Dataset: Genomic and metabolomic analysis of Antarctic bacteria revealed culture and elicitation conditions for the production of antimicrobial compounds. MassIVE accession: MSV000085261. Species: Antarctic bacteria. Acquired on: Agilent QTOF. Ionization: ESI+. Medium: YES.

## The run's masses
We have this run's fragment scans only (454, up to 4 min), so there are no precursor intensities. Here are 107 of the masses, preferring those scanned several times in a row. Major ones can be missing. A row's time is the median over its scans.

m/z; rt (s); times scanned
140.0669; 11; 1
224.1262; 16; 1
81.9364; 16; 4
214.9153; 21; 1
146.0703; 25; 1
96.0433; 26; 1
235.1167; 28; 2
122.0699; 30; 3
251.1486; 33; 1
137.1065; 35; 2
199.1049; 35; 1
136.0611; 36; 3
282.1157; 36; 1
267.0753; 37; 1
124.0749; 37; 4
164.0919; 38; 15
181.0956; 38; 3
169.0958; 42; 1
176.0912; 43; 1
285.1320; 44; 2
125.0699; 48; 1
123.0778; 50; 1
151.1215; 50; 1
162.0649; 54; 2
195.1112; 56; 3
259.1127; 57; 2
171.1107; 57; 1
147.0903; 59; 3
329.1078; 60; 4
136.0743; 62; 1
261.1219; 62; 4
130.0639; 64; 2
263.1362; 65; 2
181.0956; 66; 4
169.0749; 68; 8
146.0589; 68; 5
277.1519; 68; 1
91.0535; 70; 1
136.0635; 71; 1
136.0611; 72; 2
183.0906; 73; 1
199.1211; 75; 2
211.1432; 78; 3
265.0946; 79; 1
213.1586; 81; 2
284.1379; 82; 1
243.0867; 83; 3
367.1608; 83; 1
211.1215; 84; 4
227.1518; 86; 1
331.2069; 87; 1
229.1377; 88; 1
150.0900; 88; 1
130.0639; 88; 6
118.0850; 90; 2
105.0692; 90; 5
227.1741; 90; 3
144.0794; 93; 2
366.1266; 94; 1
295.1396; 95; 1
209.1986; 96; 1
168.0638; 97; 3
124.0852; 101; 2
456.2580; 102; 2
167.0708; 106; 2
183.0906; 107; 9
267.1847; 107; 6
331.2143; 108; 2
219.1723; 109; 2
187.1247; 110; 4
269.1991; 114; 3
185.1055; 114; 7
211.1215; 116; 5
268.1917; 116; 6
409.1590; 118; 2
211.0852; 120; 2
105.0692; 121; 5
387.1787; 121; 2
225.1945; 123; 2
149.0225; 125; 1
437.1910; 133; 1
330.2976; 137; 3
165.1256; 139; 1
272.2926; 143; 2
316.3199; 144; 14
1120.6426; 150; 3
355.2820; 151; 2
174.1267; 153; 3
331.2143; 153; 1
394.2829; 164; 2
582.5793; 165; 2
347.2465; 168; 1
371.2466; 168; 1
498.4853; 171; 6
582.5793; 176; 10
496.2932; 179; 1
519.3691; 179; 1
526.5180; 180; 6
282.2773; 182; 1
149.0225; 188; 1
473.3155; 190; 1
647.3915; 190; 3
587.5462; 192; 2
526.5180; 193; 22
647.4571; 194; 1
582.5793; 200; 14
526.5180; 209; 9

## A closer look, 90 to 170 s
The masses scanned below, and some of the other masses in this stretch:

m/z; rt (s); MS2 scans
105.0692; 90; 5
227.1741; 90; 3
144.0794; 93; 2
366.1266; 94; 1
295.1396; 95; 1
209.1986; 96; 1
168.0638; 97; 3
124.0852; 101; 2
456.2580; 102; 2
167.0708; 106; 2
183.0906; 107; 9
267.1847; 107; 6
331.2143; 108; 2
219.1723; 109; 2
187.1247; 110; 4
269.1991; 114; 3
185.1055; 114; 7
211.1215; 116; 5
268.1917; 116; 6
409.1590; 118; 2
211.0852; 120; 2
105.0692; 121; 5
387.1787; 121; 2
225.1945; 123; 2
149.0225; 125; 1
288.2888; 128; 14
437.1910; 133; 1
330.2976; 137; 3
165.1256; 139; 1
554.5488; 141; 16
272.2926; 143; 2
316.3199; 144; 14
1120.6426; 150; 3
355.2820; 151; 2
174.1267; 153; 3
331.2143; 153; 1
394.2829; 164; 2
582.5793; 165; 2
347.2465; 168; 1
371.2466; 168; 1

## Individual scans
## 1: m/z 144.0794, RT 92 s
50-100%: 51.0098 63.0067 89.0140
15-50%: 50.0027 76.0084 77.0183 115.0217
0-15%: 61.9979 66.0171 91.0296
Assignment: Ion formula C10H10N+; adduct and structure open. A better scan would help confirm this. Some main peaks are unassigned, so the spectrum may be mixed.

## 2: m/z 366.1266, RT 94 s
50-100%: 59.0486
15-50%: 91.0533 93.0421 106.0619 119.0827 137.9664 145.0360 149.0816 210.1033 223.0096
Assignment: [M+Na]+ of C19H21NO5; a weak lead is n-feruloyl-3-methoxytyramine, COc1cc(C=CC(=O)NCCc2ccc(O)c(OC)c2)ccc1O or something close to it. This ion alone may not settle the call. (p = 0.59).
Assigned peaks:
- 59.0486 C3H7O+
- 91.0533 C7H7+
- 106.0619 C5H9NNa+
- 149.0816 C6H13O4+

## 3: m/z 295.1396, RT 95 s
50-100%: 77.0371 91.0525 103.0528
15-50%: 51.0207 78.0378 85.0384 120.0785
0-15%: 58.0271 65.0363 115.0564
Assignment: Ion formula probably C16H20N2NaO2+. This ion alone may not settle the call. (p = 0.66).
Assigned peaks:
- 58.0271 C2H4NO+
- 120.0785 C6H11NNa+ loss of C10H9NO2

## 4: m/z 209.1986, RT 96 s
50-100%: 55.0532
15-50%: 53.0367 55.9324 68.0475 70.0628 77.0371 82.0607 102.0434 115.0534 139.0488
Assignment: Ion formula probably C13H25N2+. A better scan would help confirm this.

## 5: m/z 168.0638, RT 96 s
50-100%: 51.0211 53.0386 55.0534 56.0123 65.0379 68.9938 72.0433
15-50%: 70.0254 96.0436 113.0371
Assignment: Ion C8H10NO3+, likely [M+H]+ of C8H9NO3; structure open. (p = 0.72).
Assigned peaks:
- 53.0386 C4H5+ loss of C4H5NO3
- 55.0534 C4H7+ loss of C4H3NO3
- 56.0123 C2H2NO+ loss of C6H8O2
- 65.0379 C5H5+ loss of C3H5NO3
- 72.0433 C3H6NO+ loss of C5H4O2
- 96.0436 C5H6NO+ loss of C3H4O2

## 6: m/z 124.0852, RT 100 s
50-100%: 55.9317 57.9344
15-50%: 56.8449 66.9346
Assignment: Reads as inorganic or metal-containing ion. A better scan would help confirm this. (p = 0.78)

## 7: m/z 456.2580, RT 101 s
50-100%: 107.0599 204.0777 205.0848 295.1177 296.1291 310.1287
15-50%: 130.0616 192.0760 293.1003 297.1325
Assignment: No annotation.

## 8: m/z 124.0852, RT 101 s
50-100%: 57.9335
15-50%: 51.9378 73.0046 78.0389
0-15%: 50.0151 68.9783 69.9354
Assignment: Reads as inorganic or metal-containing ion. A better scan would help confirm this. (p = 0.74)

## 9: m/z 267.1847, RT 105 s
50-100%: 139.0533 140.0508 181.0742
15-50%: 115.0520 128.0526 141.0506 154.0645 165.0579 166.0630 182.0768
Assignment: Reads as calcium adduct ion (CaC14H29NO+). (p = 0.55)

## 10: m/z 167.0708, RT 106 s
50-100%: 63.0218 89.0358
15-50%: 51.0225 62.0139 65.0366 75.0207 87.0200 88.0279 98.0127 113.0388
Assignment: Neutral losses: 3 H2O to 113.0388.

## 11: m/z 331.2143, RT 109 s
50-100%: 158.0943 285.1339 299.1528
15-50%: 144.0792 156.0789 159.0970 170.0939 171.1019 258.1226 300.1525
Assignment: Ion formula probably C23H27N2+. A better scan would help confirm this. Some main peaks are unassigned, so the spectrum may be mixed.

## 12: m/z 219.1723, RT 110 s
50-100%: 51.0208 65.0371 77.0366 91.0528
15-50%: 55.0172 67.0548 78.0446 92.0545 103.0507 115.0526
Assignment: Ion formula C15H23O+; adduct and structure open. A better scan would help confirm this. Some main peaks are unassigned, so the spectrum may be mixed.

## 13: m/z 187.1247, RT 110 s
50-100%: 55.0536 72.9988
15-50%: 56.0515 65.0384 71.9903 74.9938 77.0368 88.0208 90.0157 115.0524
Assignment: Ion C9H19N2S+, likely [M+H]+ of C9H18N2S; structure open. A better scan would help confirm this. (p = 0.85).
Assigned peaks:
- 55.0536 C4H7+ loss of C5H12N2S
- 65.0384 C5H5+
- 71.9903 C2H2NS+ loss of C7H17N
- 77.0368 C6H5+
- 88.0208 C3H6NS+ loss of C6H13N

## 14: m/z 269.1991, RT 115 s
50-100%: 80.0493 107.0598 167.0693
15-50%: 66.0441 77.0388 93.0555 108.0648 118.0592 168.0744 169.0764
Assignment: Ion C18H25N2+, likely [M+H]+ of C18H24N2; structure open. A better scan would help confirm this. (p = 0.93).
Assigned peaks:
- 77.0388 C6H5+ loss of C12H20N2
- 80.0493 C5H6N+ loss of C13H19N
- 107.0598 C6H7N2+ loss of C12H18
- 169.0764 C11H9N2+ loss of C7H16
Chance of each structure for C18H24N2 [M+H]+:
- 6PPD, CC(C)CC(C)Nc1ccc(Nc2ccccc2)cc1 (22%)
- 4-N-hexan-2-yl-1-N-phenylbenzene-1,4-diamine, CCCCC(C)Nc1ccc(Nc2ccccc2)cc1 (11%)
- something else (67%)

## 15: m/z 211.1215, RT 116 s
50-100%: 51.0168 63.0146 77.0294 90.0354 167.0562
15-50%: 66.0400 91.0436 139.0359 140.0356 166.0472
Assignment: Ion formula probably C14H15N2+. A better scan would help confirm this. Some main peaks are unassigned, so the spectrum may be mixed.

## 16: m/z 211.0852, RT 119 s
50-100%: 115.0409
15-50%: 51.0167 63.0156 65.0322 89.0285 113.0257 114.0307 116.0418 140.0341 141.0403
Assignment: Ion formula probably C13H11N2O+. A better scan would help confirm this. Some main peaks are unassigned, so the spectrum may be mixed.

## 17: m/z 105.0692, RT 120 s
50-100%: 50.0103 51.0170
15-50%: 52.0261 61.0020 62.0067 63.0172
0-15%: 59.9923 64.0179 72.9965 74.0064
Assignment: Ion formula C8H9+; adduct and structure open. Some main peaks are unassigned, so the spectrum may be mixed.

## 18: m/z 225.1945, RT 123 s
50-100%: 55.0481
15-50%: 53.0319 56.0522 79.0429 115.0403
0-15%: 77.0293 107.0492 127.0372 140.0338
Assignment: Ion formula C13H25N2O+; adduct and structure open. A better scan would help confirm this. Some main peaks are unassigned, so the spectrum may be mixed.

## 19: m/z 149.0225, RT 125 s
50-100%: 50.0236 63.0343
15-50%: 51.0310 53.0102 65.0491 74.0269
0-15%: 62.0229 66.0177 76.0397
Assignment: Ion formula probably C8H5O3+. Some main peaks are unassigned, so the spectrum may be mixed.

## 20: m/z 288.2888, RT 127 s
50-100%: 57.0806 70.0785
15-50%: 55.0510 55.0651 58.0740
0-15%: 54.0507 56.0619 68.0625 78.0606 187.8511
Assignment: Ion formula C17H38NO2+; adduct and structure open. A better scan would help confirm this. Some main peaks are unassigned, so the spectrum may be mixed.

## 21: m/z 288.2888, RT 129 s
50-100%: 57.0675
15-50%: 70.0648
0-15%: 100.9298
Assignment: Ion formula probably C17H38NO2+. Some main peaks are unassigned, so the spectrum may be mixed.

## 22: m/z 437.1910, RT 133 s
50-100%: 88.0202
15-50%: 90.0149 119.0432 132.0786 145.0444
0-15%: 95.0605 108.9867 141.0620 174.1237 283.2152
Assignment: Ion formula probably C24H30NaO6+. A better scan would help confirm this. Some main peaks are unassigned, so the spectrum may be mixed.

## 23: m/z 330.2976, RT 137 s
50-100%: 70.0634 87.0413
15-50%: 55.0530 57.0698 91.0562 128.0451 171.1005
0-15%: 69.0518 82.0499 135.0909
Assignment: Ion formula C19H40NO3+; adduct and structure open. A better scan would help confirm this. Some main peaks are unassigned, so the spectrum may be mixed.

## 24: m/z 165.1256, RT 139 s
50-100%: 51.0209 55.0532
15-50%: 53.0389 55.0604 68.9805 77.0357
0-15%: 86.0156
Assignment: Small ions: 55.0532 C4H7+.

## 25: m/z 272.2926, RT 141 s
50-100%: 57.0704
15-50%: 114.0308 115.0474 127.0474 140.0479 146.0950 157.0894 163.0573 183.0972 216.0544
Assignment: Ion formula probably C17H38NO+. A better scan would help confirm this. Some main peaks are unassigned, so the spectrum may be mixed.

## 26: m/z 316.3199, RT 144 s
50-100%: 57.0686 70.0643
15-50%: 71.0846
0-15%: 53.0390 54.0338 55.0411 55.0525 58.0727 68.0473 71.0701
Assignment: [M+H]+ of C19H41NO2; a weak lead is 2-[2-hydroxyethyl(pentadecyl)amino]ethanol, CCCCCCCCCCCCCCCN(CCO)CCO or something close to it. (p = 0.54). Likely class: Organonitrogen compounds.
Assigned peaks:
- 53.0390 C4H5+
- 54.0338 C3H4N+
- 55.0525 C4H7+
- 57.0686 C4H9+
- 70.0643 C4H8N+
- 71.0846 C5H11+

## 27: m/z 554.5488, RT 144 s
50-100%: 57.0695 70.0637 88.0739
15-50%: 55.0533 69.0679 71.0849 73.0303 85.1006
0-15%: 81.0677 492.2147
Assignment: Ion formula probably C35H72NO3+. (p = 0.88).
Assigned peaks:
- 55.0533 C4H7+
- 57.0695 C4H9+
- 71.0849 C5H11+
- 85.1006 C6H13+

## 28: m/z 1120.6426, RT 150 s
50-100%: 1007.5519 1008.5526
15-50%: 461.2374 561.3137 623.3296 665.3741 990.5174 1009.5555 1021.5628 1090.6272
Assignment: Neutral losses: CH2O to 1090.6272.

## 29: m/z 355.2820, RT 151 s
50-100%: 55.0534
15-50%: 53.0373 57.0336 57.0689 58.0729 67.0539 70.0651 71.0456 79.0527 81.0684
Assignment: Small ions: 70.0651 C4H8N+, 57.0689 C4H9+, 57.0336 C3H5O+, 55.0534 C4H7+.

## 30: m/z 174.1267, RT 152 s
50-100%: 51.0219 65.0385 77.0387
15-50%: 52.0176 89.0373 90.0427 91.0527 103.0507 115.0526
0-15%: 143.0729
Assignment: Tentatively 2,2,4-Trimethyl-1,2-dihydroquinoline, CC1=CC(C)(C)Nc2ccccc21 (C12H15N, [M+H]+). (p = 0.55).
Assigned peaks:
- 51.0219 C4H3+ loss of C8H13N
- 52.0176 C3H2N+ loss of C9H14
- 65.0385 C5H5+ loss of C7H11N
- 77.0387 C6H5+ loss of C6H11N
- 89.0373 C7H5+ loss of C5H11N
- 91.0527 C7H7+ loss of C5H9N
- 115.0526 C9H7+ loss of C3H9N
Chance of each structure for C12H15N [M+H]+:
- 2,2,4-Trimethyl-1,2-dihydroquinoline, CC1=CC(C)(C)Nc2ccccc21 (55%)
- something else (45%)

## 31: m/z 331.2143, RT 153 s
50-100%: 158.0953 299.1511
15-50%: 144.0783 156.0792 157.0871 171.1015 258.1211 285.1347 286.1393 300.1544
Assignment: Tentatively CN1C(=CC2=[N+](C)c3ccccc3C2(C)C)C(C)(C)c2ccccc21 (C23H27N2, [M]+). Some main peaks are unassigned, so the spectrum may be mixed.

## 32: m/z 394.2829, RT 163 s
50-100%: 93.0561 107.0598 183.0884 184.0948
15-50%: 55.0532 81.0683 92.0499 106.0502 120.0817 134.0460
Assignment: Small ions: 92.0499 C6H6N+, 55.0532 C4H7+.

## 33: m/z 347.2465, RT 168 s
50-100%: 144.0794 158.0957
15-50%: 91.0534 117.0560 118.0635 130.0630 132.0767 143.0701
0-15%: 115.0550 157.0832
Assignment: Ion formula probably C24H31N2+. (p = 0.57).
Assigned peaks:
- 91.0534 C7H7+
- 115.0550 C9H7+
- 118.0635 C8H8N+
- 144.0794 C10H10N+
- 158.0957 C11H12N+ loss of C13H19N
Chance of each structure for C24H30N2 [M+H]+:
- CC1=CC(C)(C)Nc2ccc(C3(C)CC(C)(C)Nc4ccccc43)cc21 (16%)
- something else (84%)

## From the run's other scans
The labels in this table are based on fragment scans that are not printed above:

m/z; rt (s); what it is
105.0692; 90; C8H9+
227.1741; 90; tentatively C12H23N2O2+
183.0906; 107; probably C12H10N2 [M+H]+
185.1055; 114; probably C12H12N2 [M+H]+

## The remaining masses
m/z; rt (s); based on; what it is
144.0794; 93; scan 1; probably C10H10N+ (the spectrum may be mixed)
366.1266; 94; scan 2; tentatively n-feruloyl-3-methoxytyramine or an isomer, C19H21NO5 [M+Na]+
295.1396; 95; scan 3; tentatively C16H20N2NaO2+
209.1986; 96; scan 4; tentatively C13H25N2+
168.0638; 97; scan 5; probably C8H9NO3 [M+H]+
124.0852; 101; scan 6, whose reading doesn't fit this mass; unknown
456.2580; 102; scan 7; unknown
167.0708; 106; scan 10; unknown
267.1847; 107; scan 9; probably a calcium adduct ion
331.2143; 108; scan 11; tentatively C23H27N2+ (the spectrum may be mixed)
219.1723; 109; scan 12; probably C15H23O+ (the spectrum may be mixed)
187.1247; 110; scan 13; probably C9H18N2S [M+H]+
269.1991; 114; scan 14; probably C18H24N2 [M+H]+
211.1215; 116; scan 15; tentatively C14H15N2+ (the spectrum may be mixed)
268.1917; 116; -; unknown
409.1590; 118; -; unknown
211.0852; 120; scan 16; tentatively C13H11N2O+ (the spectrum may be mixed)
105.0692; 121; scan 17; probably C8H9+ (the spectrum may be mixed)
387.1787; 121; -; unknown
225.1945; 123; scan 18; probably C13H25N2O+ (the spectrum may be mixed)
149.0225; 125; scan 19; tentatively C8H5O3+ (the spectrum may be mixed)
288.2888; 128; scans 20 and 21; probably C17H38NO2+ (the spectrum may be mixed)
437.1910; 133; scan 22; tentatively C24H30NaO6+ (the spectrum may be mixed)
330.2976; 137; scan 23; probably C19H40NO3+ (the spectrum may be mixed)
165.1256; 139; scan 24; unknown
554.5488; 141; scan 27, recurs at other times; tentatively C35H72NO3+ (perhaps background, or a peak's tail)
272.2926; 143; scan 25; tentatively C17H38NO+ (the spectrum may be mixed)
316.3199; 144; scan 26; tentatively 2-[2-hydroxyethyl(pentadecyl)amino]ethanol or an isomer, C19H41NO2 [M+H]+, usually a lab contaminant
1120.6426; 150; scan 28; unknown
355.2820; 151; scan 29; unknown
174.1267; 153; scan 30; tentatively 2,2,4-Trimethyl-1,2-dihydroquinoline, C12H15N [M+H]+, usually a lab contaminant
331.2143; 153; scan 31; tentatively CN1C(=CC2=[N+](C)c3ccccc3C2(C)C)C(C)(C)c2ccccc21, C23H27N2 [M]+ (the spectrum may be mixed), usually a lab contaminant
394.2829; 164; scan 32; unknown
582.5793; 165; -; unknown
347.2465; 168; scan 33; tentatively C24H31N2+
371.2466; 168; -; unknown